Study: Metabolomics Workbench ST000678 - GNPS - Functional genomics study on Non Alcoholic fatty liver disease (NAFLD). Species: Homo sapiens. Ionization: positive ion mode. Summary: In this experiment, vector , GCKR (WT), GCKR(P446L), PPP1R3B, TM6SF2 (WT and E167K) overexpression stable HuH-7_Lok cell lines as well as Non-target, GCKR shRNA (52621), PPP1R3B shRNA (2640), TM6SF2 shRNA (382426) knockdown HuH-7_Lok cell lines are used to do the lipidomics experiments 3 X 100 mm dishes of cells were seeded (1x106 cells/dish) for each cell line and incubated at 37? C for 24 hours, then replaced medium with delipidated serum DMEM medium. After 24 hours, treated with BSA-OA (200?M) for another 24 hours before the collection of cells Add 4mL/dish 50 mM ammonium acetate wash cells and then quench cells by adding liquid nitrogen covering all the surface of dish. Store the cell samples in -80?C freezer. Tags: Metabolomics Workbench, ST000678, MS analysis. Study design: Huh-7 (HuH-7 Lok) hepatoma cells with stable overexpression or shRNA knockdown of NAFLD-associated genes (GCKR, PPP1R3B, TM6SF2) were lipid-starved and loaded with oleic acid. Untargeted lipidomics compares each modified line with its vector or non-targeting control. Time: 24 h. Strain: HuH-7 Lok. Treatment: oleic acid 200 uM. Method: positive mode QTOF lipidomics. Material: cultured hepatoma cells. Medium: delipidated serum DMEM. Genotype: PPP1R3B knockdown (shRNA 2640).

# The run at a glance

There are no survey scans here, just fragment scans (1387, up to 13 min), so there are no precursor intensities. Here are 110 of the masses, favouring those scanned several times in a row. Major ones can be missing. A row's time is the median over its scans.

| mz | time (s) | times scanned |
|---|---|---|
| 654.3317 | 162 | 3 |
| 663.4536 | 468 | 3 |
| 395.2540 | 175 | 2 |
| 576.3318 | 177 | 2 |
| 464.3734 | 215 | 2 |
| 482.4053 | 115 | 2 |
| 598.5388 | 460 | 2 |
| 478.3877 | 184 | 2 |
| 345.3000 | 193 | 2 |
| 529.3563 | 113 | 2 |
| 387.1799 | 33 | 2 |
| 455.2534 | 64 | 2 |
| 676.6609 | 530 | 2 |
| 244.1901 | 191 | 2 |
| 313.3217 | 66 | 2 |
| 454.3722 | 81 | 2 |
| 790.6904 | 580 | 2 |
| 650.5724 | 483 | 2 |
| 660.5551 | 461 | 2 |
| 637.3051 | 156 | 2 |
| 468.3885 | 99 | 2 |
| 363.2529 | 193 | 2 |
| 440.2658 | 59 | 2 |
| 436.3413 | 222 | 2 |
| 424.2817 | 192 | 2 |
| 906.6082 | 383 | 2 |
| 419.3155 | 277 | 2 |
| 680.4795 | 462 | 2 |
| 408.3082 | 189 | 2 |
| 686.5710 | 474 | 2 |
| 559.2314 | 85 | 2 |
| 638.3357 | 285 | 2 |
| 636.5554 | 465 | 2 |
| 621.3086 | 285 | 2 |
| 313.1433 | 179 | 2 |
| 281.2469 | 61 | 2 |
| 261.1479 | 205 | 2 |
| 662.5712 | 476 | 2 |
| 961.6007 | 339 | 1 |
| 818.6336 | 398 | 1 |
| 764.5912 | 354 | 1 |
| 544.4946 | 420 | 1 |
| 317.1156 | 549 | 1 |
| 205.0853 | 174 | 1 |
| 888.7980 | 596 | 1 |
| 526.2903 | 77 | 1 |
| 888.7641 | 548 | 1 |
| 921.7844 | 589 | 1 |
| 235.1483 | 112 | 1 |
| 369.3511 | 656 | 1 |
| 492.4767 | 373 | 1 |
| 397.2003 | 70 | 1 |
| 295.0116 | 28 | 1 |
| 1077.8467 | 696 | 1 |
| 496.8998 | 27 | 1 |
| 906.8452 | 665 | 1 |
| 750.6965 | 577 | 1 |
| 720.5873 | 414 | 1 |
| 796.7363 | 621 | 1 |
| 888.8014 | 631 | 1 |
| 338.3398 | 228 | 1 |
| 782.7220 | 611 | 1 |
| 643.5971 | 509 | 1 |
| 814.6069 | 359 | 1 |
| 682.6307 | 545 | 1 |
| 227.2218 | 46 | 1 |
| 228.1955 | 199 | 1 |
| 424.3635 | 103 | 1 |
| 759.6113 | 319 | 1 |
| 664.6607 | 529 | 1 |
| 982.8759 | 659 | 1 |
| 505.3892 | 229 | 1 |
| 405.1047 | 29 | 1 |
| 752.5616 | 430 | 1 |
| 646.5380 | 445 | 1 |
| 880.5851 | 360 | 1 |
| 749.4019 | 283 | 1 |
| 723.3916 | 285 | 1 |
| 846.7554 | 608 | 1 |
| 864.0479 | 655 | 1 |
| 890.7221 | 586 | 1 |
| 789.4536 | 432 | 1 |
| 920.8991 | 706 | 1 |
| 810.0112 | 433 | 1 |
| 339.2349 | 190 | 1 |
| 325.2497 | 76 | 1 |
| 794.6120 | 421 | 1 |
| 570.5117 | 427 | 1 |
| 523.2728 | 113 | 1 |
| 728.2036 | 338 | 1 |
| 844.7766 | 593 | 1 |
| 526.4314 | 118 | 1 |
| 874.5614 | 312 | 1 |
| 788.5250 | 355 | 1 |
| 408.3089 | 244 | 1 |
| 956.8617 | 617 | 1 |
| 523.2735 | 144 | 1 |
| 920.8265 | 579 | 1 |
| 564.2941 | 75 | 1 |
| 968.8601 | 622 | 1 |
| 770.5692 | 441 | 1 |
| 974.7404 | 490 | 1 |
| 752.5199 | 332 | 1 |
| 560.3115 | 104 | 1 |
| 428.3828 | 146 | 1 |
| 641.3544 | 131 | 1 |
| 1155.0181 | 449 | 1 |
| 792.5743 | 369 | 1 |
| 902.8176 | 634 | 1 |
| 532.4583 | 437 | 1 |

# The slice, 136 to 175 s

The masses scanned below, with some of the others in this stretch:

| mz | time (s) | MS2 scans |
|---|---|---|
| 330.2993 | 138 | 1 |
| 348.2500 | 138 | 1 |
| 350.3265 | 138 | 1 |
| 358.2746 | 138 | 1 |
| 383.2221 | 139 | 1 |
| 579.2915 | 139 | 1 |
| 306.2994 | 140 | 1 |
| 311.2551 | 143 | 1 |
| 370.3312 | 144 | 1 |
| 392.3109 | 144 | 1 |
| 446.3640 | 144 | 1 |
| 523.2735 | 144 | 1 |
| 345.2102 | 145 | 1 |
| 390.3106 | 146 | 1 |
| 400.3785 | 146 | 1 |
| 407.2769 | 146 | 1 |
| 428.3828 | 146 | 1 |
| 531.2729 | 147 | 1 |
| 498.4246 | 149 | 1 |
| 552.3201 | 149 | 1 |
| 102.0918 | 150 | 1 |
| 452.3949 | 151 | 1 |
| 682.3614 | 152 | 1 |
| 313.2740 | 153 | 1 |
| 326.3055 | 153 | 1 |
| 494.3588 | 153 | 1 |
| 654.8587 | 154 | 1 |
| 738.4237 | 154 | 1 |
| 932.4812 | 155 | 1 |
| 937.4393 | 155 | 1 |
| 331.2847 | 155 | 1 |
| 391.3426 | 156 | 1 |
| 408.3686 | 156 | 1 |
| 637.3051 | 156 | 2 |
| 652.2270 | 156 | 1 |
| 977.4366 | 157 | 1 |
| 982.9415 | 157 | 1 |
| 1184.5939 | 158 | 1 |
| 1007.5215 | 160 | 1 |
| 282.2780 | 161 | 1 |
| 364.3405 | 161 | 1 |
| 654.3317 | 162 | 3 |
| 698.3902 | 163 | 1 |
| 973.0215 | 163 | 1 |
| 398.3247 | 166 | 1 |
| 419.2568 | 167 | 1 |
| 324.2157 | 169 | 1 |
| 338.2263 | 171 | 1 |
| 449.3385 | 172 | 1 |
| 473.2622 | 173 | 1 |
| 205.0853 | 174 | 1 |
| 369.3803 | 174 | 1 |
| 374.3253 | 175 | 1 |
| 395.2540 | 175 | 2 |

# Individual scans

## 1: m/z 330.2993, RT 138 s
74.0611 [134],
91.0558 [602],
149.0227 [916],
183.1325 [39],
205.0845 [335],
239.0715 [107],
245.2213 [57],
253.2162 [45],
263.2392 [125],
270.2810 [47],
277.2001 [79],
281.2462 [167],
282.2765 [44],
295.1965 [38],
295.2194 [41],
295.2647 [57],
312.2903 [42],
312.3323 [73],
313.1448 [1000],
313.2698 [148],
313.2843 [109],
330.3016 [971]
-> Tentative composition C19H40NO3+. The call may need more than this one scan.

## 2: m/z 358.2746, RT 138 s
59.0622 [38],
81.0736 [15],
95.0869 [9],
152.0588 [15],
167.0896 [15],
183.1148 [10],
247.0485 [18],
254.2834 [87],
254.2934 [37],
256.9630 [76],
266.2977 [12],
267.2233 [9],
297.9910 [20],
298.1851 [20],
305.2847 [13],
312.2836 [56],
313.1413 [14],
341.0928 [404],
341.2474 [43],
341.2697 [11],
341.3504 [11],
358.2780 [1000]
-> Tentative composition C20H40NO2S+.

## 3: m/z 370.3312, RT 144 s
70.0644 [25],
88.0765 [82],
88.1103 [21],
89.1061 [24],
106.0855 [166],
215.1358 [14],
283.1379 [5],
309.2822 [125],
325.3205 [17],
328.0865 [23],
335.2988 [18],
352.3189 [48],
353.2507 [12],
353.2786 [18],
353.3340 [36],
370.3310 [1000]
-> Tentative composition C22H44NO3+. A better scan would help confirm this.
Peak assignments:
- 370.3310: C22H44NO3+ (precursor)
- 352.3189: C22H42NO2+ (H2O lost)
- 106.0855: C4H12NO2+
- 88.0765: C4H10NO+
- 70.0644: C4H8N+

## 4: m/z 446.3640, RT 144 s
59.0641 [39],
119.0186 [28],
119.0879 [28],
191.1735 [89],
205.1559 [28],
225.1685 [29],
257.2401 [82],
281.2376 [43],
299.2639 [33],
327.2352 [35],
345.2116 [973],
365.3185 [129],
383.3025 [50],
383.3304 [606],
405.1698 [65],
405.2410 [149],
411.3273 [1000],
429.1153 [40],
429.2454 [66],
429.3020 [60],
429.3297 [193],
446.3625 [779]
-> Tentative composition C28H48NO3+. A better scan would help confirm this.
Possible structures for C28H44O3 [M+NH4]+ (probability):
- CC1CCC2(C(=O)O)CCC3C(=CCC4C3(C)CCC3C(C)(C)C(O)CCC34C)C2C1 0.15
- CC1CCCC2(C(=O)O)CCC3C(=CCC4C3(C)CCC3C(C)(C)C(O)CCC34C)C12 0.06
- not listed 0.79
Peak assignments:
- 446.3625: C28H48NO3+ (precursor)
- 411.3273: C28H43O2+ (H2O + NH3 lost)
- 383.3304: C27H43O+ (CH5NO2 lost)
- 365.3185: C27H41+

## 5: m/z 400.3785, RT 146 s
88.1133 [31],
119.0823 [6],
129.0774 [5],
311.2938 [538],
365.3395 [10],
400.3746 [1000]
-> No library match. Candidate ion formulas, none certain: C24H50NO3+, score 0.76. If right, neutral C24H49NO3, [M+H]+.

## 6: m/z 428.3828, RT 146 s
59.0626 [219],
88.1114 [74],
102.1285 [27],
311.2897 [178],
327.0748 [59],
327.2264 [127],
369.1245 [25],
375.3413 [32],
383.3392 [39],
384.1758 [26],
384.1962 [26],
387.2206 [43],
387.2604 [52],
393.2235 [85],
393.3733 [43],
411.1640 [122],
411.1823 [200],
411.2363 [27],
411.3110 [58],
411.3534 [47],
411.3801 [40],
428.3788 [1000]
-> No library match. Formula: undetermined. Small ions: 102.1285 C6H16N+, 88.1114 C5H14N+.

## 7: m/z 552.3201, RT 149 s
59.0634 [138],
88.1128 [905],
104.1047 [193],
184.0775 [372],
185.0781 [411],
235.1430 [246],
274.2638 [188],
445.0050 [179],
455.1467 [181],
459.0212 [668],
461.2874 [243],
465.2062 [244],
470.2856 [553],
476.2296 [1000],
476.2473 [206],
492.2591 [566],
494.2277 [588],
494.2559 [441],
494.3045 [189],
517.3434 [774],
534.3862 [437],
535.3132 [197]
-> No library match. Formula: undetermined. Small ions: 88.1128 C5H14N+.

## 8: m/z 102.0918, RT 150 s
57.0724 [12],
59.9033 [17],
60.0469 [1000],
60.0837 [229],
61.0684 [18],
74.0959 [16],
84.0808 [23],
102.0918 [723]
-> Tentative composition C5H12NO+.

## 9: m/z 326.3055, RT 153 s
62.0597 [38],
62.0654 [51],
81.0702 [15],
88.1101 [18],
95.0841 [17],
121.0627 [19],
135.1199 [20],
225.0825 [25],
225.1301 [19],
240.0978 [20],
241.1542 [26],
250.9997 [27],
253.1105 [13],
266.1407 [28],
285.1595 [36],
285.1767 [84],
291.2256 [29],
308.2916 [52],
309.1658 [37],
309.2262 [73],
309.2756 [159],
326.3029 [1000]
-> Ion C20H40NO2+, likely [M+H]+ of C20H39NO2; structure open.

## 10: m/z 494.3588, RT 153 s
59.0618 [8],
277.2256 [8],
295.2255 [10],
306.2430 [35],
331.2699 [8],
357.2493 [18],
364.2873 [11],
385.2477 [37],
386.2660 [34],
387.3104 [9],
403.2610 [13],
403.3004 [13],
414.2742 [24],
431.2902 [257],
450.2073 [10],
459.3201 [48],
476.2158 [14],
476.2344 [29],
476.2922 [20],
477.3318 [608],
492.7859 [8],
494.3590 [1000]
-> Tentative composition C27H48N3O5+.
Peak assignments:
- 494.3590: C27H48N3O5+ (precursor)
- 477.3318: C27H45N2O5+ (NH3 lost)
- 459.3201: C27H43N2O4+ (H2O + NH3 lost)
- 431.2902: C25H39N2O4+
- 414.2742: C24H36N3O3+
- 386.2660: C19H36N3O5+ (C8H12 lost)
- 306.2430: C19H32NO2+ (C8H16N2O3 lost)

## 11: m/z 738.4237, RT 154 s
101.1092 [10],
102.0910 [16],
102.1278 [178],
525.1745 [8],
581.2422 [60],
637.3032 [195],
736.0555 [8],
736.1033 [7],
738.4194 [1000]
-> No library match. Candidate ion formulas, none certain: C35H64NO15+, score 0.12. Small ions: 102.1278 C6H16N+.

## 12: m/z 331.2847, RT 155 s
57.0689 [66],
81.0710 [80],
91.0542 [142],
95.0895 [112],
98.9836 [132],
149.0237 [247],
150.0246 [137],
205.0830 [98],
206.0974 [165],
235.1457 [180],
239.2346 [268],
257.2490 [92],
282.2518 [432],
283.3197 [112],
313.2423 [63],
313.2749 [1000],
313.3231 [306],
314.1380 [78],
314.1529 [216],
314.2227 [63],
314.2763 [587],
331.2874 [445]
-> A weak lead: MG 16:0, C19H38O4, [M+H]+.

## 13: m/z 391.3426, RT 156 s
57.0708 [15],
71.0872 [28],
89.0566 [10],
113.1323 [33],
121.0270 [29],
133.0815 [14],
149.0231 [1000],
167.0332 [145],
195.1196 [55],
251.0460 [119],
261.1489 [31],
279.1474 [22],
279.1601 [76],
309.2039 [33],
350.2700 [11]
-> Tentative composition C22H47O5+. Another ion of the same compound would help confirm this.

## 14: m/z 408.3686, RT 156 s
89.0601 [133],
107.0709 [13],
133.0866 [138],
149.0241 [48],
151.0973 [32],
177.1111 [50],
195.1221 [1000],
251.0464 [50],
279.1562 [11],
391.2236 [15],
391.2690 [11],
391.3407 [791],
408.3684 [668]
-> [M+NH4]+ of C22H46O5; a weak lead is 2-[2-[2-(2-tetradecoxyethoxy)ethoxy]ethoxy]ethanol, CCCCCCCCCCCCCCOCCOCCOCCOCCO or something close to it. Class: Organooxygen compounds.
Peak assignments:
- 408.3684: C22H50NO5+ (precursor)
- 391.3407: C22H47O5+ (NH3 lost)
- 195.1221: C8H19O5+

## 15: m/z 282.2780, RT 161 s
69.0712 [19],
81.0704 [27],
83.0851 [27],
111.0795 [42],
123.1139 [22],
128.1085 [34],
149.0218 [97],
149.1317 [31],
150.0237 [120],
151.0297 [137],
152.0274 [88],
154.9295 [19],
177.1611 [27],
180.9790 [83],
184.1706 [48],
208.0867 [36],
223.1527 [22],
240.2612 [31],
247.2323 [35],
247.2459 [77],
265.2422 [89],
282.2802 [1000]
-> The ion is C18H36NO+. A better scan would help confirm this.

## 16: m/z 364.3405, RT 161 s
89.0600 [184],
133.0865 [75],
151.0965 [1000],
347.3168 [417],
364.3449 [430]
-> [M+NH4]+ of C20H42O4; probably 2-[2-(2-tetradecoxyethoxy)ethoxy]ethanol, CCCCCCCCCCCCCCOCCOCCOCCO or a near isomer. Class: Organooxygen compounds.
Peak assignments:
- 364.3449: C20H46NO4+ (precursor)
- 347.3168: C20H43O4+ (NH3 lost)
- 151.0965: C6H15O4+

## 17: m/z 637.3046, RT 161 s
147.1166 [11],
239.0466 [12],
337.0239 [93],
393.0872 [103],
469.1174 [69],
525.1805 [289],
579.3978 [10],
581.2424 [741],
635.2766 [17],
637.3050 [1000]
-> Tentative composition C33H51O8P2+. Another ion of the same compound would help confirm this.
Peak assignments:
- 637.3050: C33H51O8P2+ (precursor)
- 581.2424: C29H43O8P2+ (C4H8 lost)
- 525.1805: C25H35O8P2+ (C8H16 lost)
- 469.1174: C21H27O8P2+ (C12H24 lost)
- 393.0872: C15H23O8P2+

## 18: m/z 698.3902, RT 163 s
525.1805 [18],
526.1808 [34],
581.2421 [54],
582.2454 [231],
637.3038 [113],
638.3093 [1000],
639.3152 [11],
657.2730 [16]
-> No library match. Candidate ion formulas, none certain: C39H56NO10+, score 0.17.

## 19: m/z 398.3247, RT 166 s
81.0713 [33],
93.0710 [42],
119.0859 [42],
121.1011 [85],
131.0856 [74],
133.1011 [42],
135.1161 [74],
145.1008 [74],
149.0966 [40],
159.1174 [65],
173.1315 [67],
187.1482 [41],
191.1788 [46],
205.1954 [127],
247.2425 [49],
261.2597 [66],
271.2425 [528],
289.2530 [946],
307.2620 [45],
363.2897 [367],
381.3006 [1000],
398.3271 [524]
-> Ion C23H44NO4+, likely [M+NH4]+ of C23H40O4; structure open. Class: Glycerolipids.
Peak assignments:
- 398.3271: C23H44NO4+ (precursor)
- 381.3006: C23H41O4+ (NH3 lost)
- 363.2897: C23H39O3+ (H2O + NH3 lost)
- 307.2620: C20H35O2+ (C3H9NO2 lost)
- 289.2530: C20H33O+
- 271.2425: C20H31+
- 247.2425: C18H31+ (C5H13NO4 lost)
- 205.1954: C15H25+ (C8H19NO4 lost)
- 191.1788: C14H23+
- 187.1482: C14H19+
- 173.1315: C13H17+
- 159.1174: C12H15+
- 145.1008: C11H13+
- 135.1161: C10H15+
- 133.1011: C10H13+
- 131.0856: C10H11+
- 121.1011: C9H13+
- 119.0859: C9H11+

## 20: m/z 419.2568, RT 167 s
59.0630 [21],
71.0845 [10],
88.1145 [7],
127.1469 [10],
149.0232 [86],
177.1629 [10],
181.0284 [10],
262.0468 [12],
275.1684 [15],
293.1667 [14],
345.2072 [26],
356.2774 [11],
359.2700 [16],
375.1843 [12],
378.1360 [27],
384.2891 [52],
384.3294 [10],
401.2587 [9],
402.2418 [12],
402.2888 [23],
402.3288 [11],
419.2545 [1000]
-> Elutes with scan 19, and the two masses fit one molecule, C23H40O4, as [M+NH4]+ there and [M+K]+ here. Without that clue: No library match. Formula: undetermined. Small ions: 71.0845 C5H11+.

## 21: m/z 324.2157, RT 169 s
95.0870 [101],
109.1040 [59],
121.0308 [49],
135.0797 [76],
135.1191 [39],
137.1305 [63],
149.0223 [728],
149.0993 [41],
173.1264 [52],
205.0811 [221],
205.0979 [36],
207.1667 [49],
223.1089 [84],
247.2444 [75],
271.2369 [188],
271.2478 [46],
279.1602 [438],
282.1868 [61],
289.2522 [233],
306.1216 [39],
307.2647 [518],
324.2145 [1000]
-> Ion C18H30NO4+, likely [M+NH4]+ of C18H26O4; structure open.

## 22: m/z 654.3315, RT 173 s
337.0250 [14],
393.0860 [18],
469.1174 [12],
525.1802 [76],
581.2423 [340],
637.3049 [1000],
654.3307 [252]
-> [M+NH4]+ of C33H50O8P2; best candidate, uncertain: CC(C)(C)c1ccc(OP2(=O)OCC3(CO2)COP(=O)(Oc2ccc(C(C)(C)C)cc2C(C)(C)C)OC3)c(C(C)(C)C)c1.
Possible structures for C33H50O8P2 [M+NH4]+ (probability):
- CC(C)(C)c1ccc(OP2(=O)OCC3(CO2)COP(=O)(Oc2ccc(C(C)(C)C)cc2C(C)(C)C)OC3)c(C(C)(C)C)c1 0.63
- not listed 0.37
Peak assignments:
- 654.3307: C33H54NO8P2+ (precursor)
- 637.3049: C33H51O8P2+ (NH3 lost)
- 581.2423: C29H43O8P2+ (C4H11N lost)
- 525.1802: C25H35O8P2+ (C8H19N lost)

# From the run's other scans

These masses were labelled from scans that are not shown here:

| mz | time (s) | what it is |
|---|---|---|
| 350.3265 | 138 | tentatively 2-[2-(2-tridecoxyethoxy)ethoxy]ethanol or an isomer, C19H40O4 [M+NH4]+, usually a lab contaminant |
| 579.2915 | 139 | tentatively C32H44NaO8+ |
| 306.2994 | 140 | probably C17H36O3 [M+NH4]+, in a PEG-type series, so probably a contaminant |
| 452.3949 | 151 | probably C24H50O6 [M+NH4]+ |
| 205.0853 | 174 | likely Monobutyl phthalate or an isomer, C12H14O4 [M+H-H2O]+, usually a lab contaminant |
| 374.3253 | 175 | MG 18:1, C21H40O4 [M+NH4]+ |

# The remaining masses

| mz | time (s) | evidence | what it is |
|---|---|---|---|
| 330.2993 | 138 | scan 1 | tentatively C19H40NO3+ |
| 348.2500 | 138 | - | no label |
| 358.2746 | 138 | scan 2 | tentatively C20H40NO2S+ |
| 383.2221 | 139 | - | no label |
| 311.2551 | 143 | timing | probably [M+Na]+ of the molecule that gives 306.2994 (C17H36O3), in a PEG-type series, so probably a contaminant |
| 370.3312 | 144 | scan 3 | tentatively C22H44NO3+ |
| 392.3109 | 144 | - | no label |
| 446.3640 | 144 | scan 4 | tentatively C28H48NO3+ |
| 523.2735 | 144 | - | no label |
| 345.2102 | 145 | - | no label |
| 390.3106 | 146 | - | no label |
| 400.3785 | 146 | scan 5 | no label |
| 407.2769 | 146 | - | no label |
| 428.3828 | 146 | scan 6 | no label |
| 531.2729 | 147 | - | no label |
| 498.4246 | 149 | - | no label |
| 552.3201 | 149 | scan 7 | no label |
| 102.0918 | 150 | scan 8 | tentatively C5H12NO+ |
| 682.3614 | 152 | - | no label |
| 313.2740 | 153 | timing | probably [M+H-H2O]+ of the molecule that gives 331.2847 (tentatively MG 16:0) |
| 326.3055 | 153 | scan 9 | probably C20H39NO2 [M+H]+ |
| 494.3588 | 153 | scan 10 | tentatively C27H48N3O5+ |
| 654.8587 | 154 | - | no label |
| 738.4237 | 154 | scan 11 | no label |
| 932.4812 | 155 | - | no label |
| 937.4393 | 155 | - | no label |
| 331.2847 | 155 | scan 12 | tentatively MG 16:0, C19H38O4 [M+H]+ |
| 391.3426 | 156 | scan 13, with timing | probably [M+H]+ of the molecule that gives 408.3686 (C22H46O5), usually a lab contaminant |
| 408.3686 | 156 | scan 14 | tentatively 2-[2-[2-(2-tetradecoxyethoxy)ethoxy]ethoxy]ethanol or an isomer, C22H46O5 [M+NH4]+, usually a lab contaminant |
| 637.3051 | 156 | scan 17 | tentatively C33H51O8P2+ |
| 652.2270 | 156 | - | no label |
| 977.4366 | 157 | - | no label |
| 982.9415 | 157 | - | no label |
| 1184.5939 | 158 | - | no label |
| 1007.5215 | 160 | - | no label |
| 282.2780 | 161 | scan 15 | probably C18H36NO+ |
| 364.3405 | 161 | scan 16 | likely 2-[2-(2-tetradecoxyethoxy)ethoxy]ethanol or an isomer, C20H42O4 [M+NH4]+, usually a lab contaminant |
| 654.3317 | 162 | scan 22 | tentatively CC(C)(C)c1ccc(OP2(=O)OCC3(CO2)COP(=O)(Oc2ccc(C(C)(C)C)cc2C(C)(C)C)OC3)c(C(C)(C)C)c1, C33H50O8P2 [M+NH4]+, usually a lab contaminant |
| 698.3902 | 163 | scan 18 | no label |
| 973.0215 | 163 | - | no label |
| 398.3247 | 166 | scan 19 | probably C23H40O4 [M+NH4]+ |
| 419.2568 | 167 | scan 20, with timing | probably [M+K]+ of the molecule that gives 398.3247 (C23H40O4) |
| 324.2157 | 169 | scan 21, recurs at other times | probably C18H26O4 [M+NH4]+ (perhaps background, or a peak's tail) |
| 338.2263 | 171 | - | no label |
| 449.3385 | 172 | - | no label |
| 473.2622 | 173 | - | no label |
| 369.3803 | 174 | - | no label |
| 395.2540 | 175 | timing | probably [M+K]+ of the molecule that gives 374.3253 (MG 18:1) |

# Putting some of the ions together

- At 140 s, 2 masses probably come from one molecule, C17H36O3, in a PEG-type series, so probably a contaminant: 306.2994 [M+NH4]+ and 311.2551 [M+Na]+.
- At 155 s, 2 masses probably come from one molecule, tentatively MG 16:0 (C19H38O4): 331.2847 [M+H]+ and 313.2740 [M+H-H2O]+.
- At 156 s, 2 masses probably come from one molecule, tentatively 2-[2-[2-(2-tetradecoxyethoxy)ethoxy]ethoxy]ethanol or an isomer (C22H46O5), usually a lab contaminant: 408.3686 [M+NH4]+ and 391.3426 [M+H]+.
- At 166 s, 2 masses probably come from one molecule, C23H40O4: 398.3247 [M+NH4]+ and 419.2568 [M+K]+.
- At 175 s, 2 masses probably come from one molecule, MG 18:1 (C21H40O4): 374.3253 [M+NH4]+ and 395.2540 [M+K]+.